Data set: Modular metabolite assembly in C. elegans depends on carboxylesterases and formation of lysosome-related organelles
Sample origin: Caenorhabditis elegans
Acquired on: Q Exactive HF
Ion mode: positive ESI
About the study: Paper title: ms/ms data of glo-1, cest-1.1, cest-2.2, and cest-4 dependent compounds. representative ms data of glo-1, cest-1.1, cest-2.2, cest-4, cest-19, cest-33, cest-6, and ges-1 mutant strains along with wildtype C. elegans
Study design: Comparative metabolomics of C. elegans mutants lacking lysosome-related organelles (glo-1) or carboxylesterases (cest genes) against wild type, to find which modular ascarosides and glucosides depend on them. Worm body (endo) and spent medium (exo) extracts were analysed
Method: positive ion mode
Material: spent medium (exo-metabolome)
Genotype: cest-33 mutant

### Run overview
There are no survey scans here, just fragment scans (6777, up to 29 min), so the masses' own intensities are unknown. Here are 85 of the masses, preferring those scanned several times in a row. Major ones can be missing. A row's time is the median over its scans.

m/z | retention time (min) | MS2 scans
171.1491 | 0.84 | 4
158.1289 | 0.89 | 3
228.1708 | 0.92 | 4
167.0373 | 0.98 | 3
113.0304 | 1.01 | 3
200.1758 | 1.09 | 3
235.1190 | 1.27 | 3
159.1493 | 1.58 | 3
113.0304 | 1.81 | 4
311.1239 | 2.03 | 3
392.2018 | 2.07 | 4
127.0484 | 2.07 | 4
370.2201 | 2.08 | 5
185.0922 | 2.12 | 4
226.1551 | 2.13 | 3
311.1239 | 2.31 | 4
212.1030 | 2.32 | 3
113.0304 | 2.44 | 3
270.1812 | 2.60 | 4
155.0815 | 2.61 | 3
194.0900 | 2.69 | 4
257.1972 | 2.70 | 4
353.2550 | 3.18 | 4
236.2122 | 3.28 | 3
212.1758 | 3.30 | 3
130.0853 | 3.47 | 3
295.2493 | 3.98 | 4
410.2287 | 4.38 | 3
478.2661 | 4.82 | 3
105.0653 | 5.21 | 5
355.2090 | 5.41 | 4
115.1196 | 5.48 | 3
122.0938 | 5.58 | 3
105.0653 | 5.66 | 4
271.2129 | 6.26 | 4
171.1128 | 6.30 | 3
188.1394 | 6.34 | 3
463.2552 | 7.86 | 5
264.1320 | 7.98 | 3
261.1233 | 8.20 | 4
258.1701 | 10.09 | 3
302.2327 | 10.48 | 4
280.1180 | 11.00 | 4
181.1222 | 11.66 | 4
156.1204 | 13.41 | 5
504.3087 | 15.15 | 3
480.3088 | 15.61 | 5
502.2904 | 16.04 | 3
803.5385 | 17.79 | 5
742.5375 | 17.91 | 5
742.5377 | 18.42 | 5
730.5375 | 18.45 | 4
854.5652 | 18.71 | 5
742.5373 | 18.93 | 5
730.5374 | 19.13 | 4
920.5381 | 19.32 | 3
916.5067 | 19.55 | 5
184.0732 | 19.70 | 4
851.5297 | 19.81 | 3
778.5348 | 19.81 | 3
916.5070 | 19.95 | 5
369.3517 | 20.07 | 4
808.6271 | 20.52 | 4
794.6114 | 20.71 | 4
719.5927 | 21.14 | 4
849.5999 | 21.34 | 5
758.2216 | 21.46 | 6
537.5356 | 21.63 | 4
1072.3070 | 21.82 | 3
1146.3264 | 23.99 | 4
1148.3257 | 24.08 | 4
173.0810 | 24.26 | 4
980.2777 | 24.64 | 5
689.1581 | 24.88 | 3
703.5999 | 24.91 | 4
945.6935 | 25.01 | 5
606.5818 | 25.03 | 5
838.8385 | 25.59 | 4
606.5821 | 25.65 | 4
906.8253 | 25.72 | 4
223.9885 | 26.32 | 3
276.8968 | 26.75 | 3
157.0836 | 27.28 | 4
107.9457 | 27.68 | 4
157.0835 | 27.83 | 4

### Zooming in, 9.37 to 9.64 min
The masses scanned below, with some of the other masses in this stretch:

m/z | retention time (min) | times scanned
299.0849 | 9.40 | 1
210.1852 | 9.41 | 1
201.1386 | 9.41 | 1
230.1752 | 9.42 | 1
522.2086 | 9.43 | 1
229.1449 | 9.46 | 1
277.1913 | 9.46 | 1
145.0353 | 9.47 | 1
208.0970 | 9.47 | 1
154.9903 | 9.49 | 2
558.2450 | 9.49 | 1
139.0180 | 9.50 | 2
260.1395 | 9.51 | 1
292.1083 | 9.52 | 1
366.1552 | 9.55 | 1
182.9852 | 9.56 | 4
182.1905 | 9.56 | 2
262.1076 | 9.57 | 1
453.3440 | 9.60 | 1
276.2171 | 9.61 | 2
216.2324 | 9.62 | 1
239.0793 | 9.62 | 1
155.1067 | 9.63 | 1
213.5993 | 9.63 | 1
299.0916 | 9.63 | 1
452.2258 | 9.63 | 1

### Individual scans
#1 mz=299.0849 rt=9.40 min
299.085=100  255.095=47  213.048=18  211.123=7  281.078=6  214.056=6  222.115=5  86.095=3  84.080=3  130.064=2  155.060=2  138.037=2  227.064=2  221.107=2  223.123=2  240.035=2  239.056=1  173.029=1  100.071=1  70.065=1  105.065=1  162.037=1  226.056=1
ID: Best ion formula, uncertain: C16H15N2O2S+.
Assigned peaks: 130.064 C9H8N+; 138.037 C7H8NS+; 155.060 C10H7N2+; 211.123 C14H15N2+ (C2O2S lost); 213.048 C12H9N2S+ (C4H6O2 lost); 214.056 C12H10N2S+•; 221.107 C15H13N2+ (CH2O2S lost); 222.115 C15H14N2+•; 223.123 C15H15N2+ (CO2S lost); 227.064 C13H11N2S+ (C3H4O2 lost); 255.095 C15H15N2S+ (CO2 lost); 299.085 precursor

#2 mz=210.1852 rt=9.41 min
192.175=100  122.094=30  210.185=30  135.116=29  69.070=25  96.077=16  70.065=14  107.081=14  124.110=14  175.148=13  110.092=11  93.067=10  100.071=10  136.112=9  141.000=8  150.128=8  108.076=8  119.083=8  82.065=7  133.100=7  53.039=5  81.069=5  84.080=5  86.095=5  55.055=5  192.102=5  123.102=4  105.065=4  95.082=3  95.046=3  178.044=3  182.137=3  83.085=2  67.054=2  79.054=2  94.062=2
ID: Likely formula C13H23NO ([M+H]+, ion C13H24NO+).
Assigned peaks: 53.039 C4H5+; 55.055 C4H7+; 69.070 C5H9+; 70.065 C4H8N+; 81.069 C6H9+; 82.065 C5H8N+; 84.080 C5H10N+; 86.095 C5H12N+; 133.100 C10H13+; 135.116 C10H15+ (C3H9NO lost); 136.112 C9H14N+ (C4H10O lost); 150.128 C10H16N+ (C3H8O lost); 175.148 C13H19+ (H2O + NH3 lost); 192.175 C13H22N+ (H2O lost); 210.185 precursor

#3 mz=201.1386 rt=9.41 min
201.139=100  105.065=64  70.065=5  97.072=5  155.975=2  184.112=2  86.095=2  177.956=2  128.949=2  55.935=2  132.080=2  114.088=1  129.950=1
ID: Best ion formula, uncertain: C13H17N2+. This spectrum alone may not be enough to confirm it.

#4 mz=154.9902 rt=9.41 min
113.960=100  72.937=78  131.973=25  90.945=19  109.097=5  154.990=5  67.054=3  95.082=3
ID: Reads as inorganic or metal-containing ion.

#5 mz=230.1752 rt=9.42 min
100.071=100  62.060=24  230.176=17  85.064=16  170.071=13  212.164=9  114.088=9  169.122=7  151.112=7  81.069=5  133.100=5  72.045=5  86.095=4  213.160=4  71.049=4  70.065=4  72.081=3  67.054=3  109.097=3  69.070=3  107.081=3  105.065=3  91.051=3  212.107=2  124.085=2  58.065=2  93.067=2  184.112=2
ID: Likely formula C12H23NO3 ([M+H]+, ion C12H24NO3+).

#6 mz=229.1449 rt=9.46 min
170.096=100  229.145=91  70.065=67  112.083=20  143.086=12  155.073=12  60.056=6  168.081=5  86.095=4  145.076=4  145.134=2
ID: Likely formula C13H16N4 ([M+H]+, ion C13H17N4+).
Assigned peaks: 70.065 C4H8N+; 86.095 C5H12N+; 143.086 C11H11+ (C2H6N4 lost); 145.076 C9H9N2+ (C4H8N2 lost); 155.073 C11H9N+•; 168.081 C12H10N+ (CH7N3 lost); 170.096 C12H12N+ (CH5N3 lost); 229.145 precursor

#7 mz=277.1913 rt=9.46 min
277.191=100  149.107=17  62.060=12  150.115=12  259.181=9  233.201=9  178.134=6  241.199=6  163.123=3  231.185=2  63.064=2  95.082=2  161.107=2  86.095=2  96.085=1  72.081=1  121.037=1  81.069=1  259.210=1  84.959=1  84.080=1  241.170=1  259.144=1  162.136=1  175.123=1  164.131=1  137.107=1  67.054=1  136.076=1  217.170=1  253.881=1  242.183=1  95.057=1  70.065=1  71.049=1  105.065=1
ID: Likely formula C16H24N2O2 ([M+H]+, ion C16H25N2O2+).
Assigned peaks: 62.060 C2H8NO+; 67.054 C5H7+; 72.081 C4H10N+; 81.069 C6H9+; 84.080 C5H10N+; 86.095 C5H12N+; 136.076 C8H10NO+; 137.107 C8H13N2+; 149.107 C9H13N2+; 150.115 C9H14N2+•; 161.107 C10H13N2+; 163.123 C10H15N2+; 175.123 C11H15N2+; 178.134 C12H18O+•; 217.170 C14H21N2+ (C2H4O2 lost); 231.185 C15H23N2+ (CH2O2 lost); 233.201 C15H25N2+ (CO2 lost); 259.181 C16H23N2O+ (H2O lost); 277.191 precursor

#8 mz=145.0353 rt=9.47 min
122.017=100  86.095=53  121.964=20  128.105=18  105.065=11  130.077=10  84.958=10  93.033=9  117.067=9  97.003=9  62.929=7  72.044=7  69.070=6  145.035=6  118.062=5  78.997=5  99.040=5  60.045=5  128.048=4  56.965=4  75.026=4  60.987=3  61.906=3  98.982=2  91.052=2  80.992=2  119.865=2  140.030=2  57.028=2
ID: Small ions: 93.033 C6H5O+, 72.044 C3H6NO+.

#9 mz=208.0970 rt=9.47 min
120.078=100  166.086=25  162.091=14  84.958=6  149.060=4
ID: [M+H]+ of C11H13NO3: N-acetylphenylalanine, CC(=O)NC(Cc1ccccc1)C(=O)O.

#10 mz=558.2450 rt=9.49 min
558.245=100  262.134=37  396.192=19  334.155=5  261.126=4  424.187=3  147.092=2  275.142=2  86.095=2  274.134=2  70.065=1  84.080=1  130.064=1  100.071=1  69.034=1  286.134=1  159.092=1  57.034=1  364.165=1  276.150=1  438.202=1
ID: Ranked ion formulas (unconfirmed): C28H36N3O9+, score 0.27.

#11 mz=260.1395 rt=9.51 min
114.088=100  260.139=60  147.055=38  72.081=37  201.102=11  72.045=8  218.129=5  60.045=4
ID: Likely formula C14H17N3O2 ([M+H]+, ion C14H18N3O2+).

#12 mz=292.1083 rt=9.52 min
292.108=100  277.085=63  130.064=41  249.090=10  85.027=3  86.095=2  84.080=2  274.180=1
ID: Likely formula C17H13N3O2 ([M+H]+, ion C17H14N3O2+).

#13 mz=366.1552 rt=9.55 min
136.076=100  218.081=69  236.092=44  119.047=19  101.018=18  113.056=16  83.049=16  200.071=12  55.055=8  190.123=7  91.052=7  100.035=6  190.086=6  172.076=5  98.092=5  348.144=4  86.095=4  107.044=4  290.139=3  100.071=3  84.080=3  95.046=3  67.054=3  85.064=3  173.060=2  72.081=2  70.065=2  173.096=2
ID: Composition C18H24NO7+; not identified further.
Assigned peaks: 55.055 C4H7+; 83.049 C5H7O+; 136.076 C8H10NO+; 172.076 C11H10NO+; 190.086 C11H12NO2+; 190.123 C12H16NO+; 200.071 C12H10NO2+; 218.081 C12H12NO3+; 236.092 C12H14NO4+

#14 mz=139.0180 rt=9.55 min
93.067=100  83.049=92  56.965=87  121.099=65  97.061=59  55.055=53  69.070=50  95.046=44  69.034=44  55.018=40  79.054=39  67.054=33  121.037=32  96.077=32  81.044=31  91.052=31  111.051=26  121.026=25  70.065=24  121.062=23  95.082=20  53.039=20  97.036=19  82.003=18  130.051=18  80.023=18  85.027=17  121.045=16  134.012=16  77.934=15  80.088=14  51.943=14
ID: No annotation.

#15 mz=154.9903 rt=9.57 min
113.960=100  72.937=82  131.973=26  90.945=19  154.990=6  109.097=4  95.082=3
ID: Reads as inorganic or metal-containing ion.

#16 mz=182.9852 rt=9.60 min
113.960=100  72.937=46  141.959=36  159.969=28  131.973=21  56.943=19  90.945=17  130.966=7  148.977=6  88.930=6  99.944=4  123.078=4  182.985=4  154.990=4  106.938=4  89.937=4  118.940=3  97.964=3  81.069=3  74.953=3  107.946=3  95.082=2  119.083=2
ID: Reads as inorganic or metal-containing ion.

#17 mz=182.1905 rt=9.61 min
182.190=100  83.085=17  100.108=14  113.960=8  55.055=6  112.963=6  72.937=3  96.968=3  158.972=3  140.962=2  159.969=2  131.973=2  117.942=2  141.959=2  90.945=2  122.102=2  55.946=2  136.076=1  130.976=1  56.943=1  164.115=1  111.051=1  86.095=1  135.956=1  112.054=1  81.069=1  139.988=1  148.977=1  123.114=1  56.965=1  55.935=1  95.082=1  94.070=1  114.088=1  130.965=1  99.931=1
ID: Best ion formula, uncertain: C12H24N+. This spectrum alone may not be enough to confirm it.

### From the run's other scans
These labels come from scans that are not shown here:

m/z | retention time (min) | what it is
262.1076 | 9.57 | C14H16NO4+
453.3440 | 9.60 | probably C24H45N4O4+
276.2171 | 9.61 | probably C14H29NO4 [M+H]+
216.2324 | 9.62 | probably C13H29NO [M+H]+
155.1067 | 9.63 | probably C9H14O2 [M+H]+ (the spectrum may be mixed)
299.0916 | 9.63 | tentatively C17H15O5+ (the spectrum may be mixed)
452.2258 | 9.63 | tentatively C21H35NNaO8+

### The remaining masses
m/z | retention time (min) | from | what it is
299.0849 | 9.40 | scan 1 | tentatively C16H15N2O2S+
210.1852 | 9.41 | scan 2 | probably C13H23NO [M+H]+
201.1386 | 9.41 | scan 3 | tentatively C13H17N2+
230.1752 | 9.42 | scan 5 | probably C12H23NO3 [M+H]+
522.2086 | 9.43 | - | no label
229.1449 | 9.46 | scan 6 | probably C13H16N4 [M+H]+
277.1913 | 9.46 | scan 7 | probably C16H24N2O2 [M+H]+
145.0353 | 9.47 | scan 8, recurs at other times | no label (perhaps background, or a peak's tail)
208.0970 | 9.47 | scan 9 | likely N-acetylphenylalanine, C11H13NO3 [M+H]+
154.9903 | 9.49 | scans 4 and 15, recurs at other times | probably an inorganic or metal-containing ion (perhaps background, or a peak's tail)
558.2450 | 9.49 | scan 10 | no label
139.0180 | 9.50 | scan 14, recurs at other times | no label (perhaps background, or a peak's tail)
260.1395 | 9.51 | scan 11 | probably C14H17N3O2 [M+H]+
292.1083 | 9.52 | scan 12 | probably C17H13N3O2 [M+H]+
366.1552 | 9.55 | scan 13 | C18H24NO7+
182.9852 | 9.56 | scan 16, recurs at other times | probably an inorganic or metal-containing ion (perhaps background, or a peak's tail)
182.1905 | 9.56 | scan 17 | tentatively C12H24N+
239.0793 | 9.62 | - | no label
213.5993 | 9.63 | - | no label